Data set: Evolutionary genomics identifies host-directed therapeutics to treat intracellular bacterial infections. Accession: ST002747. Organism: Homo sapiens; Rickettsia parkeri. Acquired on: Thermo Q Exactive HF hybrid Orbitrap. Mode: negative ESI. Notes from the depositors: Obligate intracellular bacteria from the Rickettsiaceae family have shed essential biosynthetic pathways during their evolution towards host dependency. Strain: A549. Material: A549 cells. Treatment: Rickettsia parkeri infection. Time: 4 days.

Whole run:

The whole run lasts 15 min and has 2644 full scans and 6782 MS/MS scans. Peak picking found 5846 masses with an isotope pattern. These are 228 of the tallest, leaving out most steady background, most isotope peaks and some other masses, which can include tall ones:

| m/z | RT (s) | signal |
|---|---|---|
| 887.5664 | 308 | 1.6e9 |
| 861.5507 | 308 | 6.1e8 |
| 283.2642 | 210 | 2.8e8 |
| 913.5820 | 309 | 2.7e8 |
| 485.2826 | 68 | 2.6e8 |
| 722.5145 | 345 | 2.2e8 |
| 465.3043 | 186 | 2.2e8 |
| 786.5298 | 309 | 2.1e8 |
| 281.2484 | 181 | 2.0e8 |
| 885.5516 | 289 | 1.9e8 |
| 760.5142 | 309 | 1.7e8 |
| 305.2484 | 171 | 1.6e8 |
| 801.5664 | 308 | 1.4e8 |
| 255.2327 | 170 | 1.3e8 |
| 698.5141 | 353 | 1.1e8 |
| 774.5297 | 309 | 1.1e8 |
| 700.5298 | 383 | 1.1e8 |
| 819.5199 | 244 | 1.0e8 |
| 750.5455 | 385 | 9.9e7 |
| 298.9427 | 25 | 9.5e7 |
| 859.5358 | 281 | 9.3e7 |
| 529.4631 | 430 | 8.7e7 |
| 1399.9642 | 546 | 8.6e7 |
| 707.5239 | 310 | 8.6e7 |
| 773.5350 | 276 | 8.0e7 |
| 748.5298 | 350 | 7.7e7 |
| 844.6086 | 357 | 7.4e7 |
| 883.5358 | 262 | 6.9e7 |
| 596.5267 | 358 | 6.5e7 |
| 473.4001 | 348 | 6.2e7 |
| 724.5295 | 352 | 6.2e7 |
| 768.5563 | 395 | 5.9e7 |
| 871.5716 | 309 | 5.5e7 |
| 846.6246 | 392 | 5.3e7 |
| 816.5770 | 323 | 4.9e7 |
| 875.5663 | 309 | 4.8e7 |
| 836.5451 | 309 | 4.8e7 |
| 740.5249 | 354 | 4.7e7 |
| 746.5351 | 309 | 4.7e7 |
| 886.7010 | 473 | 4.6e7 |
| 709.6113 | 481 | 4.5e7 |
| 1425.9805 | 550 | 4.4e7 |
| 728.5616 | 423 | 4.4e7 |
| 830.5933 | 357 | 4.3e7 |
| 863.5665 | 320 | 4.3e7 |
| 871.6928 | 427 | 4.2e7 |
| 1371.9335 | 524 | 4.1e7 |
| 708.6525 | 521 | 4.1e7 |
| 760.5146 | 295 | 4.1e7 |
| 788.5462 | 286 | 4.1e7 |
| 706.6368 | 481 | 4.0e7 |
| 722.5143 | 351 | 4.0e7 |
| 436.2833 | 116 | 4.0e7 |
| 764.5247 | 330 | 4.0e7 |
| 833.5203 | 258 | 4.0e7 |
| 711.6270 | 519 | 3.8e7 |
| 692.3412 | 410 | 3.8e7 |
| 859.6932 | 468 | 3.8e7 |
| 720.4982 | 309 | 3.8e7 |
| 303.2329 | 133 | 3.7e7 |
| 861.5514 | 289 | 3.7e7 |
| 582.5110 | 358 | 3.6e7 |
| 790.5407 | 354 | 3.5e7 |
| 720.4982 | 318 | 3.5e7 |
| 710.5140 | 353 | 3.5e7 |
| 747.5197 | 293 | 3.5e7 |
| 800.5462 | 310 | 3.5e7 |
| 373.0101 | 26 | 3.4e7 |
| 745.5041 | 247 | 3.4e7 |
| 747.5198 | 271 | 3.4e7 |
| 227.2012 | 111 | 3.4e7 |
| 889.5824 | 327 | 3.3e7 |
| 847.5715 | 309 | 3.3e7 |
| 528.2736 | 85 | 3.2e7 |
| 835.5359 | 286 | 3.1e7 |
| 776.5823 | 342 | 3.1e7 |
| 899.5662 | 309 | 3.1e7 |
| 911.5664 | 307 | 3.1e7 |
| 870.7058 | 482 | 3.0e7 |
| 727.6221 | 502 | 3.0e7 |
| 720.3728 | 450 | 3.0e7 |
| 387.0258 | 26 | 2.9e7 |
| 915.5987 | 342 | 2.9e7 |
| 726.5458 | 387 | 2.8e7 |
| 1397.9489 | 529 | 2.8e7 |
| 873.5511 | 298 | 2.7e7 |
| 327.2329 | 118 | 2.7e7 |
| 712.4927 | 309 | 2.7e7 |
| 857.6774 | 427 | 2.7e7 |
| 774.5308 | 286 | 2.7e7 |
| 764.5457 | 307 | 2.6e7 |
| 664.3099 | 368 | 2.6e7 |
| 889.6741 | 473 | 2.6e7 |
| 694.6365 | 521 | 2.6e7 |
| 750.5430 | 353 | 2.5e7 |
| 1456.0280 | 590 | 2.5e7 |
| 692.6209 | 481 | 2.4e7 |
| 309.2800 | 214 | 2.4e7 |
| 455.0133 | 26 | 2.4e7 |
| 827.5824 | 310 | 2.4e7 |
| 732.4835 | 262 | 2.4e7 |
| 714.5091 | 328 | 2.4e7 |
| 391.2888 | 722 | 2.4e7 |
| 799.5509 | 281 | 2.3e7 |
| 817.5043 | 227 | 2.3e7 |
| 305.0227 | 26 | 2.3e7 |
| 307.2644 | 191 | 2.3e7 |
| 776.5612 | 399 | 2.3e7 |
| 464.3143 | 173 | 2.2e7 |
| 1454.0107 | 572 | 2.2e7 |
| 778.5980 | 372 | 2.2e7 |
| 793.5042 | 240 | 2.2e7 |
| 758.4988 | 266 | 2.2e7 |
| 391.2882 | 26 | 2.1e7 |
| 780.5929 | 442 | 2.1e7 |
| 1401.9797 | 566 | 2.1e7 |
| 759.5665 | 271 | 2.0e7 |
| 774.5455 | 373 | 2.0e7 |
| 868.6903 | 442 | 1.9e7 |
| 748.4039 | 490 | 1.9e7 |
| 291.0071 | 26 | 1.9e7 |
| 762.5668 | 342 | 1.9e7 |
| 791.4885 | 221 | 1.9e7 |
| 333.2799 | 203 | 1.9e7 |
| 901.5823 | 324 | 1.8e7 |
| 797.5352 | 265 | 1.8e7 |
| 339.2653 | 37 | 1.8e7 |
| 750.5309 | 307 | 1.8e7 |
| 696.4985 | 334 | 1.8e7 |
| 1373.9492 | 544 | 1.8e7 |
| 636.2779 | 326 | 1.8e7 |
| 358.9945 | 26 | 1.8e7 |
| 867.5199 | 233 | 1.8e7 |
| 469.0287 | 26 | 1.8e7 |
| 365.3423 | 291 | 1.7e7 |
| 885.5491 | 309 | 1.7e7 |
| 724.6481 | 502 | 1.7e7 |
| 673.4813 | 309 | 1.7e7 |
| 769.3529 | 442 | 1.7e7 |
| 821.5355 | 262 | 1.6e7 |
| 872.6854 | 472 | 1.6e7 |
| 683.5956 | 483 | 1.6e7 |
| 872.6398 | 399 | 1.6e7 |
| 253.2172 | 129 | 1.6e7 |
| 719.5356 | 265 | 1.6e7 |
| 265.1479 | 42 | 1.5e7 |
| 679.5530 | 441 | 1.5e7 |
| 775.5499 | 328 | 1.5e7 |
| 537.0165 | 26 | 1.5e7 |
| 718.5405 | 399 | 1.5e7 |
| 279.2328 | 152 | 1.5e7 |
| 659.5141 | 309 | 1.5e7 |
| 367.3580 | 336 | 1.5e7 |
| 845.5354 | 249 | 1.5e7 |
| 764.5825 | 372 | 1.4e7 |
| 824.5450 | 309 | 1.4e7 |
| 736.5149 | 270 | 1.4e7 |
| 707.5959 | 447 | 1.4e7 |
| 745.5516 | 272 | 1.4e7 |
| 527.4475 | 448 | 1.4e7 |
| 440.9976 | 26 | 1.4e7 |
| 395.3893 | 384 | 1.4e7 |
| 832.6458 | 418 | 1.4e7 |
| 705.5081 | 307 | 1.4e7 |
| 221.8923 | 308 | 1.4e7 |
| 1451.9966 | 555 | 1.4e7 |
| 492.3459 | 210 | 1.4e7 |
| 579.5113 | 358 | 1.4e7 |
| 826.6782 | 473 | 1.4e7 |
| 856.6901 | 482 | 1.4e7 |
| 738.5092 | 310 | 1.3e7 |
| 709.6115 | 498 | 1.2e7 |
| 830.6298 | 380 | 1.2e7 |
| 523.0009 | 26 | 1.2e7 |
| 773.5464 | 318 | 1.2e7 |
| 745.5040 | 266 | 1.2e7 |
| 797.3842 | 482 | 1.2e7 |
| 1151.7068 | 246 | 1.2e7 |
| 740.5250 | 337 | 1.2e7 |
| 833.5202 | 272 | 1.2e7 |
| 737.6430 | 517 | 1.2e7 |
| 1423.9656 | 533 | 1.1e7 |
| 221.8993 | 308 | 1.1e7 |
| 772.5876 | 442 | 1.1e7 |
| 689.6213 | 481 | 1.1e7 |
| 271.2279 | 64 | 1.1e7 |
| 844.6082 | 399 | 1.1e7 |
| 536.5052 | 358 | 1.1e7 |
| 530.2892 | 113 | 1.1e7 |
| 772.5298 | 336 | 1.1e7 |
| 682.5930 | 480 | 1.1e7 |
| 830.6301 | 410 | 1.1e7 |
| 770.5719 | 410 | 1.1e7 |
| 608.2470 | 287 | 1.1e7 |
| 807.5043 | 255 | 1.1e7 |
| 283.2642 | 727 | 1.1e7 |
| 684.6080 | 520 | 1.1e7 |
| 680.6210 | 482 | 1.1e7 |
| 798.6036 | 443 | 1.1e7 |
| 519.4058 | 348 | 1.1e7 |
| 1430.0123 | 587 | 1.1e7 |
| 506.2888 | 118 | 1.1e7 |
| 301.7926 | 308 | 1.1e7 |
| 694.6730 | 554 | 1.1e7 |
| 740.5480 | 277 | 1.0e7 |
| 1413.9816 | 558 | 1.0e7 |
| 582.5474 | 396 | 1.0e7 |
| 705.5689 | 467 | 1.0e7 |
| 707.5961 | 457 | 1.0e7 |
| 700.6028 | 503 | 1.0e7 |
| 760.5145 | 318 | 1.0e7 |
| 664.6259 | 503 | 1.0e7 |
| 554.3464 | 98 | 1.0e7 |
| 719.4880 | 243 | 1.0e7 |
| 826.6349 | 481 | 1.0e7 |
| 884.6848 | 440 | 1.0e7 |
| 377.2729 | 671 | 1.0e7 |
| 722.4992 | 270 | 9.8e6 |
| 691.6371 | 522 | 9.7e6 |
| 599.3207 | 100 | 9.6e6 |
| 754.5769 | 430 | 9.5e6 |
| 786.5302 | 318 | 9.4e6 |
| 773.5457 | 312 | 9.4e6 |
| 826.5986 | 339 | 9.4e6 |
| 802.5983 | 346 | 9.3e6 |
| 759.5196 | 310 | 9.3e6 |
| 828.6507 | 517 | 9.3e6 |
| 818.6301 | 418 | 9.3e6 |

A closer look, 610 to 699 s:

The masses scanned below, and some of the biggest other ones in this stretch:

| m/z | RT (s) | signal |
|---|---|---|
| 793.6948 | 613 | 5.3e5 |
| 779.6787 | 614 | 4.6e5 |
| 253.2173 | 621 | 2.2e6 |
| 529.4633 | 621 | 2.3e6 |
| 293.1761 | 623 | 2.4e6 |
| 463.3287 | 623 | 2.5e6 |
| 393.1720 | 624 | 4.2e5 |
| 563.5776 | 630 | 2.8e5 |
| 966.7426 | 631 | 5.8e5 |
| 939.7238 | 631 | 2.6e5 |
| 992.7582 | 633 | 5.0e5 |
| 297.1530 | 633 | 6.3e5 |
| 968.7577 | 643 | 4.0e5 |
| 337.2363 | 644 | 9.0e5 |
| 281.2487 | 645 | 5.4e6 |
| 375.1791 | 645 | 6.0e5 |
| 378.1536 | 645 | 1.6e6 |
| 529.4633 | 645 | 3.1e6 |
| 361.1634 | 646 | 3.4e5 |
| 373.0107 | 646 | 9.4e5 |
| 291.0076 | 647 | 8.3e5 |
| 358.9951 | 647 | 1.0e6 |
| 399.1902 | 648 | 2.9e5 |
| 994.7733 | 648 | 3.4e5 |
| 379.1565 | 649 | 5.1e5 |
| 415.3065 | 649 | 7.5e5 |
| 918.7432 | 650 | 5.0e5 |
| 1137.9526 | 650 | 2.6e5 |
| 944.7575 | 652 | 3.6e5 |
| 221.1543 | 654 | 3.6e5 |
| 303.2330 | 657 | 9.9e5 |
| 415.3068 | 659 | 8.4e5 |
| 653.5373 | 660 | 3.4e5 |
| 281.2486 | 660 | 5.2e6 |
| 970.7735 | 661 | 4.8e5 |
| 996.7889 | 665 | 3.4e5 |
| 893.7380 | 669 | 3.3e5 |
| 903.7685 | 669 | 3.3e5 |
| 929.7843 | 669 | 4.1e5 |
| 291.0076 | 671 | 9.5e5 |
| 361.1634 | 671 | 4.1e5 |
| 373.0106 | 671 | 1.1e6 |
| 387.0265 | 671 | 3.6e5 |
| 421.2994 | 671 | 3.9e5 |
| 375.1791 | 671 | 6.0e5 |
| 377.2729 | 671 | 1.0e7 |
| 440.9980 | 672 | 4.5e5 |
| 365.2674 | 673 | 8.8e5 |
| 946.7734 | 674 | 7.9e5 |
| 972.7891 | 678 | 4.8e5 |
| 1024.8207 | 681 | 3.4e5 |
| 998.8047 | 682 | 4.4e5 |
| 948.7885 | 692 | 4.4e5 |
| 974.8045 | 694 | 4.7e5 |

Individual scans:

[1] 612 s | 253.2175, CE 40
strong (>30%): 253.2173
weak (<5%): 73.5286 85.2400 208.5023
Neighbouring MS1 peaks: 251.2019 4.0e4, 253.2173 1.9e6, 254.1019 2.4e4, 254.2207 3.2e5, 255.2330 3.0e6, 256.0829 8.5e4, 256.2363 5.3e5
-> Best ion formula, uncertain: C16H29O2-. This scan alone may not settle the call.

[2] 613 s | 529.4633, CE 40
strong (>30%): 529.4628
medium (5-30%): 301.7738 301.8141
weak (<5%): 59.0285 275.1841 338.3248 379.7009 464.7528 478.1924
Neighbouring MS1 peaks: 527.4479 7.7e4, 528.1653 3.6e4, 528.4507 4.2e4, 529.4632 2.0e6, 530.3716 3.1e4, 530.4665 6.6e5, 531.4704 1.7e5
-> Best ion formula, uncertain: C35H61O3-. This scan alone may not settle the call.

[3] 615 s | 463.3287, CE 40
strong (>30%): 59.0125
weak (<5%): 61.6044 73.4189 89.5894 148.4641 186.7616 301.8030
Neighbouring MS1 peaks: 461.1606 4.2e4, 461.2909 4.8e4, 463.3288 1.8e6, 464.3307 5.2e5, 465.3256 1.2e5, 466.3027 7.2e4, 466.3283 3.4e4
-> Best ion formula, uncertain: C24H47O8-. This scan alone may not settle the call.

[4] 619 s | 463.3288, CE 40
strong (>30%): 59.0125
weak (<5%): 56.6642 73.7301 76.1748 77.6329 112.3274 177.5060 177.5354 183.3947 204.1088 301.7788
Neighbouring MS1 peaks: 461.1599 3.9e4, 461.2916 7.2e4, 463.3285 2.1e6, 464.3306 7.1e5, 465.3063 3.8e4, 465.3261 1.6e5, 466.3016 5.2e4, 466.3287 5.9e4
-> Best ion formula, uncertain: C24H47O8-. This scan alone may not settle the call.

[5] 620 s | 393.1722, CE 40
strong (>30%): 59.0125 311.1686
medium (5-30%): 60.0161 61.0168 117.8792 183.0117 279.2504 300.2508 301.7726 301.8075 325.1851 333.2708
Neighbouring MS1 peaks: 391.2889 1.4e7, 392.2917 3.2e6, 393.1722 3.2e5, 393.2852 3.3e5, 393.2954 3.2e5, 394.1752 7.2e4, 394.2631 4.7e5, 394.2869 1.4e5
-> Best ion formula, uncertain: C19H30NaO5S-. Another ion of the same compound would help confirm this. The spectrum may be mixed.

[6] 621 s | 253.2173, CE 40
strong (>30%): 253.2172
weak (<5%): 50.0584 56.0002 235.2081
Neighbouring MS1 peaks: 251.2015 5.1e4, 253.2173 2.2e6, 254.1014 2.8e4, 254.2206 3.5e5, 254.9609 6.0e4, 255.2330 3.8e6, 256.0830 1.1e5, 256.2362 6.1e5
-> Best ion formula, uncertain: C16H29O2-. This scan alone may not settle the call.

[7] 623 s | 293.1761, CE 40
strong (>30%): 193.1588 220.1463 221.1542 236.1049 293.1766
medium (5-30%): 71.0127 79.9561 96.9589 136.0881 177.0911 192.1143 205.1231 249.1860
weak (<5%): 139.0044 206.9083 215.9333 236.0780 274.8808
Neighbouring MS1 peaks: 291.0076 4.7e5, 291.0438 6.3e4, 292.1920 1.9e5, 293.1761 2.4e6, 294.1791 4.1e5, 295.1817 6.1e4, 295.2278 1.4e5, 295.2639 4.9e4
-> Neutral losses: CO2 to 249.1860.

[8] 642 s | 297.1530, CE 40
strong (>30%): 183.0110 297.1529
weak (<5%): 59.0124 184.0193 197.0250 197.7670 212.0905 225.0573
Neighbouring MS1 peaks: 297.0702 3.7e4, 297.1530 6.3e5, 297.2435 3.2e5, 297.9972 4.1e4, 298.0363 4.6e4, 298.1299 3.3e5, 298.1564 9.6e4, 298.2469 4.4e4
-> Likely formula C16H26O3S ([M-H]-, ion C16H25O3S-). (p = 0.98).
Assigned peaks:
  m/z 183.0110 C8H7O3S-
  m/z 184.0193 C8H8O3S-•
  m/z 297.1529 C16H25O3S- (precursor)
Possible structures for C16H26O3S [M-H]- (probability):
  4-decan-3-ylbenzenesulfonic acid, CCCCCCCC(CC)c1ccc(S(=O)(=O)O)cc1 (19%)
  4-decan-2-ylbenzenesulfonic acid, CCCCCCCCC(C)c1ccc(S(=O)(=O)O)cc1 (7%)
  4-decylbenzenesulfonic acid, CCCCCCCCCCc1ccc(S(=O)(=O)O)cc1 (5%)
  4-decan-5-ylbenzenesulfonic acid, CCCCCC(CCCC)c1ccc(S(=O)(=O)O)cc1 (4%)
  C10-LAS, CCCCCCC(CCC)c1ccc(S(=O)(=O)O)cc1 (4%)
  other (61%)

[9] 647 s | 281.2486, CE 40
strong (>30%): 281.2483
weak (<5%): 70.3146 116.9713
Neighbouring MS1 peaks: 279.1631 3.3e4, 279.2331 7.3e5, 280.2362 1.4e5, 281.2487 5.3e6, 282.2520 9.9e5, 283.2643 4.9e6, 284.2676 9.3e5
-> Best ion formula, uncertain: C18H33O2-. This scan alone may not settle the call.

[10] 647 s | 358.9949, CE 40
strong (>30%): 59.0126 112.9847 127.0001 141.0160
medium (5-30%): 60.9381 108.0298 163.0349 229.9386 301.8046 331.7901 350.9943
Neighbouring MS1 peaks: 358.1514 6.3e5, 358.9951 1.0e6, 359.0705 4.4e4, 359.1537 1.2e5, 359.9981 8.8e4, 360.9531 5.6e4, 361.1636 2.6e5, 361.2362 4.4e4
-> Probably not a sample metabolite as such: salt cluster ion, C8H9O8F3Na3-. (p = 0.96)

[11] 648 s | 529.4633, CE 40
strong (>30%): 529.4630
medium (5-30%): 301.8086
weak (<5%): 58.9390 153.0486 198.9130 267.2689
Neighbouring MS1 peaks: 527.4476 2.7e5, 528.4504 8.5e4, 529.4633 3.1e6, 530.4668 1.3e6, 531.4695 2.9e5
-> Best ion formula, uncertain: C35H61O3-. This scan alone may not settle the call.

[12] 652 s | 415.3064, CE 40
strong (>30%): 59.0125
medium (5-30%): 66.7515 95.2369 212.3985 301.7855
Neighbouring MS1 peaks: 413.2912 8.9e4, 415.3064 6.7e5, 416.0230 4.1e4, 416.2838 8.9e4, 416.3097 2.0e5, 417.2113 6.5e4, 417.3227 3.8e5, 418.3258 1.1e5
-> Best ion formula, uncertain: C23H43O6-. This scan alone may not settle the call.

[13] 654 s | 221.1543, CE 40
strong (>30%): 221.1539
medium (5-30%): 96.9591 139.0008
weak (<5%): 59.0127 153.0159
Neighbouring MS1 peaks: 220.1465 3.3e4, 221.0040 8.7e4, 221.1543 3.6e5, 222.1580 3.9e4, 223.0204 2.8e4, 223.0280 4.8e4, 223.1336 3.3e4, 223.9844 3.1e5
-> Best ion formula, uncertain: C14H21O2-. May be an in-source fragment.

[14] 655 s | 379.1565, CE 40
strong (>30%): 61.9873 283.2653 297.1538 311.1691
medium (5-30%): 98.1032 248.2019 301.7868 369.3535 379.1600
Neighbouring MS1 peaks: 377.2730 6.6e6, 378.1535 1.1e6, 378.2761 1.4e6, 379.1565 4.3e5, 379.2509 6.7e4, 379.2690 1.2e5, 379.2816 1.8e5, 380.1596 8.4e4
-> Best ion formula, uncertain: C18H28NaO5S-. Another ion of the same compound would help confirm this. The spectrum may be mixed.

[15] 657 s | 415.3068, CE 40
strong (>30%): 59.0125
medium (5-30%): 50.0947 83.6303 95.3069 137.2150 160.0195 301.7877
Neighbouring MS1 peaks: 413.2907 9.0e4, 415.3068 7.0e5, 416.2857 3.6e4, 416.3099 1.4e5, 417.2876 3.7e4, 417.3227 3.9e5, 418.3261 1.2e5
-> Best ion formula, uncertain: C23H43O6-.

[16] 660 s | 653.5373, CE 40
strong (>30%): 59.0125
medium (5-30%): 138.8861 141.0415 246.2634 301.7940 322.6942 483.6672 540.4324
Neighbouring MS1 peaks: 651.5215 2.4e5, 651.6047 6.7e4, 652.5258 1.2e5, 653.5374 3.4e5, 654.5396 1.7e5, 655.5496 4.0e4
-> Best ion formula, uncertain: C39H73O7-. Much of the strong signal is not assigned to this ion.

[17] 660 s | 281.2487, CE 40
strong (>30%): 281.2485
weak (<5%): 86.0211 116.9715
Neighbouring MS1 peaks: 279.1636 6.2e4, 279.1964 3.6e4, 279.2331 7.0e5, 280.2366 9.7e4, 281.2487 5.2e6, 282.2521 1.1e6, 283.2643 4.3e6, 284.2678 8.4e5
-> Best ion formula, uncertain: C18H33O2-. This scan alone may not settle the call.

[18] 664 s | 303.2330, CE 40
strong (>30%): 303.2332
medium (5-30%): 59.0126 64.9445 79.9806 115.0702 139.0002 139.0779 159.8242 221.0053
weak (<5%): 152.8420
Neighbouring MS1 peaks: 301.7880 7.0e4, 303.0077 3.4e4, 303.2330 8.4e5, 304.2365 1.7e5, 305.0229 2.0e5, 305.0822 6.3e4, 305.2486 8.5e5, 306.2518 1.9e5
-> The ion is C20H31O2-. This scan alone may not settle the call.

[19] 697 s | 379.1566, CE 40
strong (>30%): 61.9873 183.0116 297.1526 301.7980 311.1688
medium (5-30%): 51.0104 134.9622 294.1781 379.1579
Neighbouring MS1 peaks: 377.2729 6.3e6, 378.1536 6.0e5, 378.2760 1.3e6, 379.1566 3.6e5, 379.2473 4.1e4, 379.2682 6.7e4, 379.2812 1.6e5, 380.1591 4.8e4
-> Best ion formula, uncertain: C18H28NaO5S-. (p = 0.89). Likely class: Benzene and substituted derivatives. Another ion of the same compound would help confirm this.
Assigned peaks:
  m/z 183.0116 C8H7O3S-
  m/z 297.1526 C16H25O3S- (loss of C2H3NaO2)
  m/z 311.1688 C17H27O3S- (loss of CHNaO2)
  m/z 379.1579 C18H28NaO5S- (precursor)

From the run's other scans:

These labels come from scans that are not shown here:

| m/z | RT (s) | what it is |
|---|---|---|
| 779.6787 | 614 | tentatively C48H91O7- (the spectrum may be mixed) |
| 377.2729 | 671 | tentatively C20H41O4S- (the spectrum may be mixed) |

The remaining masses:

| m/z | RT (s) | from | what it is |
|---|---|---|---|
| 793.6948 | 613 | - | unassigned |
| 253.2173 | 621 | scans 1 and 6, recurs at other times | tentatively C16H29O2- (perhaps background, or a peak's tail) |
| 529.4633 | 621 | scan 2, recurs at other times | tentatively C35H61O3- (perhaps background, or a peak's tail) |
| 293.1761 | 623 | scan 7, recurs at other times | unassigned (perhaps background, or a peak's tail) |
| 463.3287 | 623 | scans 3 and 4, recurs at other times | tentatively C24H47O8- (perhaps background, or a peak's tail) |
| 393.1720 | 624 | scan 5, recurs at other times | tentatively C19H30NaO5S- (the spectrum may be mixed) (perhaps background, or a peak's tail) |
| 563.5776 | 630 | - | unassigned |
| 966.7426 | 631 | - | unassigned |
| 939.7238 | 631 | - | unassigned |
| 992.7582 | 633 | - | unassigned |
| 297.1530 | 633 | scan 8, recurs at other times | probably C16H26O3S [M-H]- (perhaps background, or a peak's tail) |
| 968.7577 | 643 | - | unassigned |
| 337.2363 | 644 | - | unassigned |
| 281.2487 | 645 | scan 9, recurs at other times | tentatively C18H33O2- (perhaps background, or a peak's tail) |
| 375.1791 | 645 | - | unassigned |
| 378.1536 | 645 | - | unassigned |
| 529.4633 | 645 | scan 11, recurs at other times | tentatively C35H61O3- (perhaps background, or a peak's tail) |
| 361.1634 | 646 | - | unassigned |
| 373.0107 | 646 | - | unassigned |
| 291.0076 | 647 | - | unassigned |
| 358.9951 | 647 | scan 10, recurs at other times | probably a salt cluster ion (perhaps background, or a peak's tail) |
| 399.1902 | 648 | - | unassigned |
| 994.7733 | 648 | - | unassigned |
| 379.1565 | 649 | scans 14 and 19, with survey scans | probably an isotope peak of 378.1536, and not the ion that its scan alone suggests |
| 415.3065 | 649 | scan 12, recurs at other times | tentatively C23H43O6- (perhaps background, or a peak's tail) |
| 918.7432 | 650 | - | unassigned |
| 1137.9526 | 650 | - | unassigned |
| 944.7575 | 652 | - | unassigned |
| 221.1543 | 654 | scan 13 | tentatively C14H21O2- |
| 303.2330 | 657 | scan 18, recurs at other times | probably C20H31O2- (perhaps background, or a peak's tail) |
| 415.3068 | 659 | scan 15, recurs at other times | tentatively C23H43O6- (perhaps background, or a peak's tail) |
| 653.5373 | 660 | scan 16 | tentatively C39H73O7- (the spectrum may be mixed) |
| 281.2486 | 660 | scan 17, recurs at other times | tentatively C18H33O2- (perhaps background, or a peak's tail) |
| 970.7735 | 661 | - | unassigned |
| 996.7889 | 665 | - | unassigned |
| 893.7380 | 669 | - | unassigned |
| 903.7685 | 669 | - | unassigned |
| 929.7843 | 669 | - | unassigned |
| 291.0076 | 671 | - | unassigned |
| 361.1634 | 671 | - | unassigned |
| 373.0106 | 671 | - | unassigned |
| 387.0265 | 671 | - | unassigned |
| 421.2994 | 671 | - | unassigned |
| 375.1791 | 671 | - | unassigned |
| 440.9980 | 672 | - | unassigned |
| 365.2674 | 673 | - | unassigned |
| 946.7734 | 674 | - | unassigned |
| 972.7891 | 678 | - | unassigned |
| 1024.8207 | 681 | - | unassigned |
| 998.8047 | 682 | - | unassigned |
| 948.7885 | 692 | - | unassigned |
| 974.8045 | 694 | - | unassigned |